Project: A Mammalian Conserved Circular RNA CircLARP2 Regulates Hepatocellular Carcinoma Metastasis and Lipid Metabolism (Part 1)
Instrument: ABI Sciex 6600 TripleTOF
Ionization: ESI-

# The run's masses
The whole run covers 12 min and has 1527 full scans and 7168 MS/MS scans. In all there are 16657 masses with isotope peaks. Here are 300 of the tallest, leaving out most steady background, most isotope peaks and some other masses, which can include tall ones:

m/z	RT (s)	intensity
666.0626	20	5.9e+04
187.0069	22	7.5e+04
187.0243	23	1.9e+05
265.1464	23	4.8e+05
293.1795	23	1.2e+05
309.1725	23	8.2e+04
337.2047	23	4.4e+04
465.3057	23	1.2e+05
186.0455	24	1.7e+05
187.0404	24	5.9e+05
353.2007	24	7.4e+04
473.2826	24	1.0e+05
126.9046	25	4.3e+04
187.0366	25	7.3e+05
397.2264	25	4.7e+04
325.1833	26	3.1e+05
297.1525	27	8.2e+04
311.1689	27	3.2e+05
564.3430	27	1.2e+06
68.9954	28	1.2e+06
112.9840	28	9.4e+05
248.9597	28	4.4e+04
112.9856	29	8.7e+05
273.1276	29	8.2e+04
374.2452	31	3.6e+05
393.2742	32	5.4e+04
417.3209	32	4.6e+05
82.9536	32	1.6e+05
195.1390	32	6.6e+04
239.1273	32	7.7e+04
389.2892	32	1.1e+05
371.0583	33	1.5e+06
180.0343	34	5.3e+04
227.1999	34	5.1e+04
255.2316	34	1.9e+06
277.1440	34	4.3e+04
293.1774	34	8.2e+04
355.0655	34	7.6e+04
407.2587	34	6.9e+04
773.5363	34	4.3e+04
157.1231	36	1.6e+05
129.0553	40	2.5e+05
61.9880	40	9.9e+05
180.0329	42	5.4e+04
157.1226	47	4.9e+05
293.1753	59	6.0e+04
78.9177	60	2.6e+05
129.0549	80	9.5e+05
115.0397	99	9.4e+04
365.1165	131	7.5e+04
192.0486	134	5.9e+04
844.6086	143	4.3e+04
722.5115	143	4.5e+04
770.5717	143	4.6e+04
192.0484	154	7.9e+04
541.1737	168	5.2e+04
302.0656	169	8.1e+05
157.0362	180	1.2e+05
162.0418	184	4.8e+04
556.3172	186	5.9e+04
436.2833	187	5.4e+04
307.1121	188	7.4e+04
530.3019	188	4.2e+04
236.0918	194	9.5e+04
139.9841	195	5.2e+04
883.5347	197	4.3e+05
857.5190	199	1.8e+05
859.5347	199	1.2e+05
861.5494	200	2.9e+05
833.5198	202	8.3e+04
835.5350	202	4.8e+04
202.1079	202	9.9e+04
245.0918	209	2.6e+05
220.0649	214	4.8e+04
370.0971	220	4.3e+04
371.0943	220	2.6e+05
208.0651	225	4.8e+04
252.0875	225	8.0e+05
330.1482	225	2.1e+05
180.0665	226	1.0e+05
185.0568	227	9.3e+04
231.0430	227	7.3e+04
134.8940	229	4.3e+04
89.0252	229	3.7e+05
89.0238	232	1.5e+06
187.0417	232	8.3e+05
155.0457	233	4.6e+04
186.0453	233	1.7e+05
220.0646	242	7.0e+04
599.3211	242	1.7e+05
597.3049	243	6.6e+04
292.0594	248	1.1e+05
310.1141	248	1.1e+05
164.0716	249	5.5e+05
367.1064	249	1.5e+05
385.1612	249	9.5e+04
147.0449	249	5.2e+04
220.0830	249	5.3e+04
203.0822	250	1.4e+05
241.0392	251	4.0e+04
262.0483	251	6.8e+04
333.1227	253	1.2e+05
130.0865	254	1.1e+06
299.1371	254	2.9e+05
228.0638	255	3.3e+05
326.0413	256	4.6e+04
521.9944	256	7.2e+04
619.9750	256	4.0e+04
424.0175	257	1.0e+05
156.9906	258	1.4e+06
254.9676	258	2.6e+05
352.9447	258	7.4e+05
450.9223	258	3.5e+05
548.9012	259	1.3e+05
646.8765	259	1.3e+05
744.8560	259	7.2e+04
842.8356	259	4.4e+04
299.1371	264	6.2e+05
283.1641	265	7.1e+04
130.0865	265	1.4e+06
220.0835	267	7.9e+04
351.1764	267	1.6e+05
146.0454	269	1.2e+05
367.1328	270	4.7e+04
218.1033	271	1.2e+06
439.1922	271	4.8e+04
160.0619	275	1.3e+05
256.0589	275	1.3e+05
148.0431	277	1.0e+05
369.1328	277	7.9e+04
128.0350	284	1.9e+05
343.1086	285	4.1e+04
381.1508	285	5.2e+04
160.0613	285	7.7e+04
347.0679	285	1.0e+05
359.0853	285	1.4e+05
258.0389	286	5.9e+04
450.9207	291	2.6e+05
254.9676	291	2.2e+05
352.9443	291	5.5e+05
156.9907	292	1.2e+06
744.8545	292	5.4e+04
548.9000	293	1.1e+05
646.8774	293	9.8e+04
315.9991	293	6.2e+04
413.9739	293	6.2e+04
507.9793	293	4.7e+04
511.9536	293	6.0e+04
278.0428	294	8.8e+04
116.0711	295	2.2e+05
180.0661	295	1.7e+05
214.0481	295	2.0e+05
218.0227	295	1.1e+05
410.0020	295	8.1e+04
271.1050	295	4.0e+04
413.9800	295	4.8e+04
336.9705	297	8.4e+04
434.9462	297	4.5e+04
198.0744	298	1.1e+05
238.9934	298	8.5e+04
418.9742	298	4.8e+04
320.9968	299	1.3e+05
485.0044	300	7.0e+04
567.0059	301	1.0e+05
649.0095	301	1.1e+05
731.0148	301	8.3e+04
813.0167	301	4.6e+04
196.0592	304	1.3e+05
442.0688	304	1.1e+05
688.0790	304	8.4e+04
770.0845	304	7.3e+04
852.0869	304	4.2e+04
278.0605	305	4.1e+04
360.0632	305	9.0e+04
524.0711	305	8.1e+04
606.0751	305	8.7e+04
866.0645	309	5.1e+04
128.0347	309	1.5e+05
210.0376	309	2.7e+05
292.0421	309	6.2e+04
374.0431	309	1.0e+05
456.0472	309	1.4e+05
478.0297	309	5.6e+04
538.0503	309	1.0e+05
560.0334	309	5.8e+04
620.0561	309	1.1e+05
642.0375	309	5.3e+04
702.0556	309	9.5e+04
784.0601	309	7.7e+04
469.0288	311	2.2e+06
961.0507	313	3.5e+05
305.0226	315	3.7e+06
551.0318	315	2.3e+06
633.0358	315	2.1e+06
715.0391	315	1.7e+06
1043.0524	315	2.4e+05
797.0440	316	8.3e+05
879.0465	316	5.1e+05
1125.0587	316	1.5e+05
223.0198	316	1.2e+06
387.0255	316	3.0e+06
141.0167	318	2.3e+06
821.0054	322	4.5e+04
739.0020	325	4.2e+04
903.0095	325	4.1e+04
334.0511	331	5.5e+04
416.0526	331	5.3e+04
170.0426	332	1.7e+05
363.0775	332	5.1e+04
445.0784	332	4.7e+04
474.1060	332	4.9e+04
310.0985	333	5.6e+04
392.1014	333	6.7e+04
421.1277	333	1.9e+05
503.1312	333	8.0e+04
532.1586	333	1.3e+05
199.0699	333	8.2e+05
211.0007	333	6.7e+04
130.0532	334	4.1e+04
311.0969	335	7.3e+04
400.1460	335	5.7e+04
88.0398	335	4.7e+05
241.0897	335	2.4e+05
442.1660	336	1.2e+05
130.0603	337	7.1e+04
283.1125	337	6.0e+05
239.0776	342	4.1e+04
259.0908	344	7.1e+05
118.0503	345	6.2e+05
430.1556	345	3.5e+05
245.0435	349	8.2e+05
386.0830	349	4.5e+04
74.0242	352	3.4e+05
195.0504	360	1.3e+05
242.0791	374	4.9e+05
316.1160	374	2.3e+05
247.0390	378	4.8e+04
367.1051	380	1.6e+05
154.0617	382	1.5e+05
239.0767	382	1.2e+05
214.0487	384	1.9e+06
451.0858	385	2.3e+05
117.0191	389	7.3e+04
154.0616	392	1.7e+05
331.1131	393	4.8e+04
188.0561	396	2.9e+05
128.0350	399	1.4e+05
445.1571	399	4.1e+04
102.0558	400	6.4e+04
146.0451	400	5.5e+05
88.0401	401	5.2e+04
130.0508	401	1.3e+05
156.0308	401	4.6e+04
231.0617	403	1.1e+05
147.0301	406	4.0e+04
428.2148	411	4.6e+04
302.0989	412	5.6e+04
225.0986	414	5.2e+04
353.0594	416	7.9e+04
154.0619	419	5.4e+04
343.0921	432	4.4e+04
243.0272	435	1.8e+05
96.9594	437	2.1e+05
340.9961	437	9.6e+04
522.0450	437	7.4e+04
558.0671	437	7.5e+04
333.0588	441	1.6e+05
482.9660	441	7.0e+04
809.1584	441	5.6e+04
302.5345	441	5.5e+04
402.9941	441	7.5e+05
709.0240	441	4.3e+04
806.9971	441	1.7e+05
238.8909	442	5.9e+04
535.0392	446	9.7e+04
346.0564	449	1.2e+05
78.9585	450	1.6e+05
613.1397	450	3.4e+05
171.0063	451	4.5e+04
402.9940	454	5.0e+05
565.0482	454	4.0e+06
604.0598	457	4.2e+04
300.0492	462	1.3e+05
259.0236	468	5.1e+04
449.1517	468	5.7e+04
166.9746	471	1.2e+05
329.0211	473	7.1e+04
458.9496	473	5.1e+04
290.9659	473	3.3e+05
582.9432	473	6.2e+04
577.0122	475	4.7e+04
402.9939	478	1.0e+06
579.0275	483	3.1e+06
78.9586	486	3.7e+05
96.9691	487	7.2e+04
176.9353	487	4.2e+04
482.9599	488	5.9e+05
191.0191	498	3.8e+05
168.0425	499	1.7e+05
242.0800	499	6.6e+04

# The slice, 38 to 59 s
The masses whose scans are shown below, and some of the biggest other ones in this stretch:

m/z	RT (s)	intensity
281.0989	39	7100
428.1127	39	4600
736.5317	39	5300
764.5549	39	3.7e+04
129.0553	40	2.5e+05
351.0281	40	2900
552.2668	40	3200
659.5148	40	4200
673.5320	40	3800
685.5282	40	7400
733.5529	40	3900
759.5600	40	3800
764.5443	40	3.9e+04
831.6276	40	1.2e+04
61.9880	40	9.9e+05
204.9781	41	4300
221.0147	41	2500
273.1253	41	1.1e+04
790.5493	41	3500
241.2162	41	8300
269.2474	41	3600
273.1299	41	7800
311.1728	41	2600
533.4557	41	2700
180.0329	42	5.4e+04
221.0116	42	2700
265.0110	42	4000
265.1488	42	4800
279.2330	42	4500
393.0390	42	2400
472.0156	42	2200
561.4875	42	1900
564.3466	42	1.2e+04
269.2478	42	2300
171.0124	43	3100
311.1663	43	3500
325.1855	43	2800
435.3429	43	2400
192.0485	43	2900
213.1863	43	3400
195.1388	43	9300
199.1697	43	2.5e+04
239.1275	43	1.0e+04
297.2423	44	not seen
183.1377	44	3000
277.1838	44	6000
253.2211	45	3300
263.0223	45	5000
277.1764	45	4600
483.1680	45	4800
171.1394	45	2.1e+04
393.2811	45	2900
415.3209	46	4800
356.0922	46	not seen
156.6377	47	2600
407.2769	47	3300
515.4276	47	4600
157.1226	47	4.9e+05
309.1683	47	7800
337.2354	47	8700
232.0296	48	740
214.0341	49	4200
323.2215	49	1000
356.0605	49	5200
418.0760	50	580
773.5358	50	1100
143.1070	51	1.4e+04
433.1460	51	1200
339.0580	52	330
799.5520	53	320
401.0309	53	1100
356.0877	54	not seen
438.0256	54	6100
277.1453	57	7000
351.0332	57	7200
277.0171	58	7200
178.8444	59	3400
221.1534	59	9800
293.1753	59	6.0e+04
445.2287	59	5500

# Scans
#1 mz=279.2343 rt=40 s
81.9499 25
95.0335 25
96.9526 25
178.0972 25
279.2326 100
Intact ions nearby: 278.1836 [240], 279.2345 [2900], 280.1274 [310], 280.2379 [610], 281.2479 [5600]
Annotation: Best ion formula, uncertain: C18H31O2-. Possibly formed in the source.

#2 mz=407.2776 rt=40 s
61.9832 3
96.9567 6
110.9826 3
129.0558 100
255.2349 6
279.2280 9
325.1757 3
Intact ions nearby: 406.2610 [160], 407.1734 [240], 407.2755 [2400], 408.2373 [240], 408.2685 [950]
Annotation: Tentative formulas, best first: C19H39N2O7-, score 0.11.

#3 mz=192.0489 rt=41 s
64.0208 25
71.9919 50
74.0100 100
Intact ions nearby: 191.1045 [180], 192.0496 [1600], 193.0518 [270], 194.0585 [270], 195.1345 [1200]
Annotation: Ion formula C10H10NOS-; adduct and structure open. A better scan would help confirm this. Some main peaks are unassigned, so the spectrum may be mixed.

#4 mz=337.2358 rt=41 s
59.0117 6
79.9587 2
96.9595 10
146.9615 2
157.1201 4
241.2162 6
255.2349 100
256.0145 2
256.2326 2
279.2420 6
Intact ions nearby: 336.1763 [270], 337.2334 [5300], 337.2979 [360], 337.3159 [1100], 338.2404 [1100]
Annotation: Best ion formula, uncertain: C18H34NaO4-. Another ion of the same compound would help confirm this. (p = 0.79).
Peak formulas, by exact mass:
241.2162 C15H29O2- (loss of C3H5NaO2)
255.2349 C16H31O2- (loss of C2H3NaO2)

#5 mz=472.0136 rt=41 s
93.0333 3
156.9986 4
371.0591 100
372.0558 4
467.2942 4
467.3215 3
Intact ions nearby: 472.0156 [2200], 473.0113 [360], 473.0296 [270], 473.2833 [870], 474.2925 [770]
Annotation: Best ion formula, uncertain: C11H16N5O10P2S-.

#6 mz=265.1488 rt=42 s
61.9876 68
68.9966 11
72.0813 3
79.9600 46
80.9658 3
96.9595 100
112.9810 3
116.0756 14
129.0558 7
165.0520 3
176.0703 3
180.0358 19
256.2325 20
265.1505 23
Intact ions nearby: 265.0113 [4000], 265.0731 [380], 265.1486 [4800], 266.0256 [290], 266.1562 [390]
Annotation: Ion formula C12H25O4S-; adduct and structure open. A better scan would help confirm this. Some main peaks are unassigned, so the spectrum may be mixed. The spectrum may be mixed.

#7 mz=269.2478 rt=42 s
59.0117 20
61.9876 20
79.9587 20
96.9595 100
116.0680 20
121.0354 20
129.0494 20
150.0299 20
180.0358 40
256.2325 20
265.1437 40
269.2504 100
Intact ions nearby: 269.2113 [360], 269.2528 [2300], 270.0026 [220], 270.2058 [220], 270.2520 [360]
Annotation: Ion formula C17H33O2-; adduct and structure open. A better scan would help confirm this. Some main peaks are unassigned, so the spectrum may be mixed.

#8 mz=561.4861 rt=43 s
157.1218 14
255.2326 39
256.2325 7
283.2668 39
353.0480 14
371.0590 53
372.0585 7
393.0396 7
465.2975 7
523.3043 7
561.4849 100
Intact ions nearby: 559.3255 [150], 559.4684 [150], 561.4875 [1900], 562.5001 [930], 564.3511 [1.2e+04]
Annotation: Best ion formula, uncertain: C36H65O4-. A better scan would help confirm this.

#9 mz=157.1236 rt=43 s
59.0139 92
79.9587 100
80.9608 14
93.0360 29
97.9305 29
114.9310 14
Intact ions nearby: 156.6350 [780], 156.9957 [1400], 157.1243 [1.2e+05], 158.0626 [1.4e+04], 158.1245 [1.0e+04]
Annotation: Ion C9H17O2-, likely [M-H]- of C9H18O2; structure open. Some main peaks are unassigned, so the spectrum may be mixed.

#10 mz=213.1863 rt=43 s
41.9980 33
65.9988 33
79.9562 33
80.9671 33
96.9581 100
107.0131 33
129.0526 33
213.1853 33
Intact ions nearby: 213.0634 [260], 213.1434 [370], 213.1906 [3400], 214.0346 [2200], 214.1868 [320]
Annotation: Best ion formula, uncertain: C13H25O2-. Some main peaks are unassigned, so the spectrum may be mixed.

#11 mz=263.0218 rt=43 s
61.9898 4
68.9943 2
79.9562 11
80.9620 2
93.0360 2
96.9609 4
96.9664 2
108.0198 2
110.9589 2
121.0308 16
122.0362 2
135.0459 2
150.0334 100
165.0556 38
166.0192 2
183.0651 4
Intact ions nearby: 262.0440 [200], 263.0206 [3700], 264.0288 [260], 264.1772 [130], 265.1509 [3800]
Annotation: Ion C9H11O7S-, likely [M-H]- of C9H12O7S; structure open. (p = 0.99).
Possible structures for C9H12O7S [M-H]- (probability):
14% COc1cc(C(O)COS(=O)(=O)O)ccc1O (in silico)
13% 3-methoxy-4-hydroxyphenylglycol sulfate, COc1cc(C(CO)OS(=O)(=O)O)ccc1O
11% COc1cc(C(O)CO)ccc1OS(=O)(=O)O
62% none of these
Peak formulas, by exact mass:
96.9609 HO4S-
165.0556 C9H9O3- (loss of H2O4S)
183.0651 C9H11O4- (loss of SO3)

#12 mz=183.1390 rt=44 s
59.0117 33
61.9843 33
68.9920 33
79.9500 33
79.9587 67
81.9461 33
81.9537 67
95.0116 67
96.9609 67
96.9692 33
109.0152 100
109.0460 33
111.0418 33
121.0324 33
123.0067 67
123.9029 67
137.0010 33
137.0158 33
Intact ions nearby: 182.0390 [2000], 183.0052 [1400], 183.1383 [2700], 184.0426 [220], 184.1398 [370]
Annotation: Best ion formula, uncertain: C11H19O2-. Some main peaks are unassigned, so the spectrum may be mixed.

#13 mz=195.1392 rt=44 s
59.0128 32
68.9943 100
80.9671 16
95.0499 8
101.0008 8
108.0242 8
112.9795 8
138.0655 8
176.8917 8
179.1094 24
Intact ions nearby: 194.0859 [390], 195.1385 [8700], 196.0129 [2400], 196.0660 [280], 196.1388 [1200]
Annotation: Ion C12H19O2-, likely [M-H]- of C12H20O2; structure open. Some main peaks are unassigned, so the spectrum may be mixed.

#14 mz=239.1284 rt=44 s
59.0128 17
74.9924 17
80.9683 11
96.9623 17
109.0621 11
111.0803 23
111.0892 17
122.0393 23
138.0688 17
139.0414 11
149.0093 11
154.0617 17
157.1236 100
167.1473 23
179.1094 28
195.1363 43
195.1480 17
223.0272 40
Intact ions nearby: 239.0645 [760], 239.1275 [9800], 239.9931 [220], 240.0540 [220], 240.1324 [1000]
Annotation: Ion formula C13H19O4-; adduct and structure open. A better scan would help confirm this.

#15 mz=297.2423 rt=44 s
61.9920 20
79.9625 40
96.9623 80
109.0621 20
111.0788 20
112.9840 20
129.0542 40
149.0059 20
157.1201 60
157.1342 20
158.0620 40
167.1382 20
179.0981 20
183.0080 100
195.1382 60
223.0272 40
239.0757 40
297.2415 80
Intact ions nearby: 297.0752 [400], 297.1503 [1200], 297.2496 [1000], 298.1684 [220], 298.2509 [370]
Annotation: Best ion formula, uncertain: C18H33O3-. A better scan would help confirm this.

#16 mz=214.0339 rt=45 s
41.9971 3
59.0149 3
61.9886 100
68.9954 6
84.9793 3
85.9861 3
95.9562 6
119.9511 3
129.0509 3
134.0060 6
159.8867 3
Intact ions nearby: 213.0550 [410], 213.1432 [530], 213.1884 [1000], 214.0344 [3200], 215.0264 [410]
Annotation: Tentative formulas, best first: C6H7F3NO4-, score 0.19.

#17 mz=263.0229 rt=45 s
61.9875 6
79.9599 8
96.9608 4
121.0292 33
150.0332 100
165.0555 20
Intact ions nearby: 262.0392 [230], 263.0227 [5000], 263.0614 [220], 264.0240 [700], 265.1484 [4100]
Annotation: Ion formula C9H11O7S-; adduct and structure open. (p = 1.00).
Peak formulas, by exact mass:
96.9608 HO4S-
121.0292 C7H5O2-
165.0555 C9H9O3- (loss of H2O4S)

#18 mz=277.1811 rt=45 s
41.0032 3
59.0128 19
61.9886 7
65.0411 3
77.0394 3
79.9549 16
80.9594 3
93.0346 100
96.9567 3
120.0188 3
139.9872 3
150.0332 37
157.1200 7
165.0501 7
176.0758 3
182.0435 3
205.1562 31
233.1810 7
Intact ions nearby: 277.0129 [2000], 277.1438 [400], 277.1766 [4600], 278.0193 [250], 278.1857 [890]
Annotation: Best ion formula, uncertain: C17H25O3-. (p = 0.85).
Possible structures for C17H26O3 [M-H]- (probability):
11% 11-Phenoxyundecanoic acid, O=C(O)CCCCCCCCCCOc1ccccc1
89% none of these
Peak formulas, by exact mass:
59.0128 C2H3O2-
93.0346 C6H5O-

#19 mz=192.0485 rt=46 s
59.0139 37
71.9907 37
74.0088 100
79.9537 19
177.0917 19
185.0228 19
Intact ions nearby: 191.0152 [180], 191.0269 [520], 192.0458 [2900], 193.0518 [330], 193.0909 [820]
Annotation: Ion formula C10H10NOS-; adduct and structure open. A better scan would help confirm this. Some main peaks are unassigned, so the spectrum may be mixed.

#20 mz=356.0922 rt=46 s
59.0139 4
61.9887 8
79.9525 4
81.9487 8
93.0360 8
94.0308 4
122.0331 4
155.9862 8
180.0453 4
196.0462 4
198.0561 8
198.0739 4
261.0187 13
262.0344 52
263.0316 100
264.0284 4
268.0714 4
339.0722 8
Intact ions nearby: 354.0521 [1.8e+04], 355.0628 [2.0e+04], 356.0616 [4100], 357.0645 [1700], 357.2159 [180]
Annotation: Tentative formulas, best first: C14H18N3O6S-, score 0.55; C15H19NO7P-, score 0.16. The first would be C14H19N3O6S as [M-H]-. Assuming C14H18N3O6S-: fragment formulas: 268.0714 C14H10N3O3-, 264.0284 C7H10N3O6S-, 263.0316 C11H7N2O6-, 262.0344 C12H8NO6-, 261.0187 C8H9N2O6S-, 198.0739 C4H12N3O6-, 155.9862 C4H2N3O2S-, 94.0308 C5H4NO-, 59.0139 C2H3O2-.

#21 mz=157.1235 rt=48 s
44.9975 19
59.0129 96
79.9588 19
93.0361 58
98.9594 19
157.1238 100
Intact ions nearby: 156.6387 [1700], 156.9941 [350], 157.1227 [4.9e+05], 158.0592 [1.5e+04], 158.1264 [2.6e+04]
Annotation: Ion C9H17O2-, likely [M-H]- of C9H18O2; structure open. (p = 0.96).
Possible structures for C9H18O2 [M-H]- (probability):
22% Methyl n-octanoate, CCCCCCCC(=O)OC
8% Heptyl acetate, CCCCCCCOC(C)=O
4% Isobutyl isovalerate, CC(C)COC(=O)CC(C)C
3% Octyl formate, CCCCCCCCOC=O
63% none of these
Peak formulas, by exact mass:
44.9975 CHO2-
59.0129 C2H3O2- (loss of C7H14)
157.1238 C9H17O2- precursor

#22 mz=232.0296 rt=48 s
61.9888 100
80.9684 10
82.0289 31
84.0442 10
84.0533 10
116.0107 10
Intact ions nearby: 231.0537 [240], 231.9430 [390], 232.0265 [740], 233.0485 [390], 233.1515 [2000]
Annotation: Tentative formulas, best first: C8H10NO5S-, score 0.54. Assuming C8H10NO5S-: assigned ions: 84.0442 C4H6NO-, 82.0289 C4H4NO-.

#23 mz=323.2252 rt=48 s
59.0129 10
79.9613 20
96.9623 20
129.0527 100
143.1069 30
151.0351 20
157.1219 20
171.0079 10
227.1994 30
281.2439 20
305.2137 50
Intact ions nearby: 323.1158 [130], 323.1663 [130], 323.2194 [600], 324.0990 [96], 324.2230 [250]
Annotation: Best ion formula, uncertain: C19H31O4-. A better scan would help confirm this. Some main peaks are unassigned, so the spectrum may be mixed.

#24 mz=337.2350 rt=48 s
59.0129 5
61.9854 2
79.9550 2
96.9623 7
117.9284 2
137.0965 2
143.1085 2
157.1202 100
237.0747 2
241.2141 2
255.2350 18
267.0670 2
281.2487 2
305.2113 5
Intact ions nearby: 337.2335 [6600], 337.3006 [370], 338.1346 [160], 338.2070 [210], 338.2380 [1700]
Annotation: Unassigned.

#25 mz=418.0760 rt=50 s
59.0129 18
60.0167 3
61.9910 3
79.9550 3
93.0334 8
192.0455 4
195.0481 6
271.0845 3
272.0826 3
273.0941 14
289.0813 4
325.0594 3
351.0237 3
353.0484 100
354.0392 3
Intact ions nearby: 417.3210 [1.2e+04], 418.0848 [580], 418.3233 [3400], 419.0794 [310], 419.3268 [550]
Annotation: Small ions: 59.0129 C2H3O2-. Tentative formulas, best first: C15H20N3O7S2-, score 0.20.

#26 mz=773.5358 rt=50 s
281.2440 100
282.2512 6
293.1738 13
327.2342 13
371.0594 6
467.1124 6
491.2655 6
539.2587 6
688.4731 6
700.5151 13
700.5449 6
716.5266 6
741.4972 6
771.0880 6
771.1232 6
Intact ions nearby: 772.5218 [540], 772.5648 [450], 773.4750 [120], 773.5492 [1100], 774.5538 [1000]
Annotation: Best ion formula, uncertain: C42H78O10P-.

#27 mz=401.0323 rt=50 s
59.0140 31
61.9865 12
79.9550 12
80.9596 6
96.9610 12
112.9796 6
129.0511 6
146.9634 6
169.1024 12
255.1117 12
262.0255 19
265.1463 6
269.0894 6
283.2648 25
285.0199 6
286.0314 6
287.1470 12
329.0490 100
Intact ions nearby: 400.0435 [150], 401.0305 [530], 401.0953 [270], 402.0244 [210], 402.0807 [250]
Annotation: Small ions: 169.1024 C13H13-, 59.0140 C2H3O2-. The spectrum may be mixed.

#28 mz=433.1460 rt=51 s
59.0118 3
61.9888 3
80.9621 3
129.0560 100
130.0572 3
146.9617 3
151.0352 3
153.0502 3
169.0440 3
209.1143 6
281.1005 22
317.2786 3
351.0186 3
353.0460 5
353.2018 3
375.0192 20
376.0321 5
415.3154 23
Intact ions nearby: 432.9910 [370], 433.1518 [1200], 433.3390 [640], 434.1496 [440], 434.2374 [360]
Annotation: Tentative formulas, best first: C21H25N2O6S-, score 0.08.

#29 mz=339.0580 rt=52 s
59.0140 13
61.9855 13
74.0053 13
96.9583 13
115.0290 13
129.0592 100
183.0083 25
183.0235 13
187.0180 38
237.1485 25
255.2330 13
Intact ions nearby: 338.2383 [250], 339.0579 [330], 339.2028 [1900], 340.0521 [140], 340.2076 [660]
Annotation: Small ions: 59.0140 C2H3O2-. Tentative formulas, best first: C14H16N2O4PS-, score 0.53; C15H16ClN2O3S-, score 0.11. The spectrum may be mixed.

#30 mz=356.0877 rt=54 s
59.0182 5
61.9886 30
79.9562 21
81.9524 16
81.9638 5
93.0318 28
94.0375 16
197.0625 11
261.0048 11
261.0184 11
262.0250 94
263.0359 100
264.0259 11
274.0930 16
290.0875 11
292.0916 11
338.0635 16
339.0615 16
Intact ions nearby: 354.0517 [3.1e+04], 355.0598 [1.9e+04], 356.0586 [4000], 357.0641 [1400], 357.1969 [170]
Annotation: The ion is best explained as C15H16F2N3O3S-.
Peak formulas, by exact mass:
261.0184 C14H7F2OS-
262.0250 C12H6F2N3S-
263.0359 C14H9F2OS- (loss of CH7N3O2)
339.0615 C15H13F2N2O3S- (loss of NH3)

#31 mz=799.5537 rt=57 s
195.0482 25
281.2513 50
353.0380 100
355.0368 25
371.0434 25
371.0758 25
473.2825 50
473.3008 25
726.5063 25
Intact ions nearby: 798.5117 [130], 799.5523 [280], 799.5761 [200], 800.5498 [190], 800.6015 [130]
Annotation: Best ion formula, uncertain: C44H80O10P-. A better scan would help confirm this. The spectrum may be mixed.

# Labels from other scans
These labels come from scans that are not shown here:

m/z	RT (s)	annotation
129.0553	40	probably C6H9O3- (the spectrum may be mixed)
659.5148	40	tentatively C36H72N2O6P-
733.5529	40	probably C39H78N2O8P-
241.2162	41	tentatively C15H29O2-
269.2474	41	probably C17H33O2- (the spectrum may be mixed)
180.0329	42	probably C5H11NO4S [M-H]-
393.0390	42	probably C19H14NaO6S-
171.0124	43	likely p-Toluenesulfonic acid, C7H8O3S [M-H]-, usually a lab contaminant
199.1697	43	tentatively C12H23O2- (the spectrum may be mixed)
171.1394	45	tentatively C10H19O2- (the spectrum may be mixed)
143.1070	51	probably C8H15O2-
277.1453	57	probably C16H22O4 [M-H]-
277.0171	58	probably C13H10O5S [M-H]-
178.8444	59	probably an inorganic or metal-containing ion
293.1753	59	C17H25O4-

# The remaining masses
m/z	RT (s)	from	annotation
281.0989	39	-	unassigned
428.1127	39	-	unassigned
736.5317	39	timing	probably [M+NO3]- of the molecule that gives 733.5529 (C37H75N2O6P)
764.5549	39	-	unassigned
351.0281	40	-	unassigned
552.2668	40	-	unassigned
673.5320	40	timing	probably [M-H]- of the molecule that gives 733.5529 (C37H75N2O6P)
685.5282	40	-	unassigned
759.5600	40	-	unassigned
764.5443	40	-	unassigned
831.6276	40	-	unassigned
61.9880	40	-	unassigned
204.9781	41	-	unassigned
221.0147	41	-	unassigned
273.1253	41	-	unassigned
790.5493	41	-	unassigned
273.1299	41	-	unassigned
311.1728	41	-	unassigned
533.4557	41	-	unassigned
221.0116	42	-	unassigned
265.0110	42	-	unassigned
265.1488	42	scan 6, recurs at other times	probably C12H25O4S- (the spectrum may be mixed) (perhaps background, or a peak's tail)
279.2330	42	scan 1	tentatively C18H31O2-
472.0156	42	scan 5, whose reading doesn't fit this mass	unassigned
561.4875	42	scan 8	tentatively C36H65O4-
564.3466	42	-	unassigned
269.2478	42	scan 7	probably C17H33O2- (the spectrum may be mixed)
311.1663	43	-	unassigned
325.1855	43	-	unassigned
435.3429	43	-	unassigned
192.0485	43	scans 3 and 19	probably C10H10NOS- (the spectrum may be mixed)
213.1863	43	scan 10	tentatively C13H25O2- (the spectrum may be mixed)
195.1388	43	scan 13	probably C12H20O2 [M-H]- (the spectrum may be mixed)
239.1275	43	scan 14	probably C13H19O4-
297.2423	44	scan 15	tentatively C18H33O3- (not in the survey scan, so doubtful)
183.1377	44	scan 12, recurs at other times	tentatively C11H19O2- (the spectrum may be mixed) (perhaps background, or a peak's tail)
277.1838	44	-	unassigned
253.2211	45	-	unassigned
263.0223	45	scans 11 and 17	probably C9H12O7S [M-H]-
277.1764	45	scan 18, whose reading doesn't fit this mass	unassigned
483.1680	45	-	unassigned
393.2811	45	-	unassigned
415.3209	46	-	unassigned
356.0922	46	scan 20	unassigned
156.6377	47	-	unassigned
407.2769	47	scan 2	unassigned
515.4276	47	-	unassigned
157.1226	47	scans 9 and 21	probably C9H18O2 [M-H]- (the spectrum may be mixed)
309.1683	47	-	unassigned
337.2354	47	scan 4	tentatively C18H34NaO4-
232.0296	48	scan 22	unassigned
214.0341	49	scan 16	unassigned
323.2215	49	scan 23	tentatively C19H31O4- (the spectrum may be mixed)
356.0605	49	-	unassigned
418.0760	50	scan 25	unassigned
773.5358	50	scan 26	tentatively C42H78O10P-
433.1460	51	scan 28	unassigned
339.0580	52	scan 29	unassigned
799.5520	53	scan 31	tentatively C44H80O10P- (the spectrum may be mixed)
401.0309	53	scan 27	unassigned
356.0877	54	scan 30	C15H16F2N3O3S- (not in the survey scan, so doubtful)
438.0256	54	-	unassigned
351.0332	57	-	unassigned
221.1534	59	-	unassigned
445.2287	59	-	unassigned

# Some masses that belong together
- At 40 s, 3 masses probably come from one molecule, C37H75N2O6P: 733.5529 [M+CH3COO]-, 673.5320 [M-H]- and 736.5317 [M+NO3]-.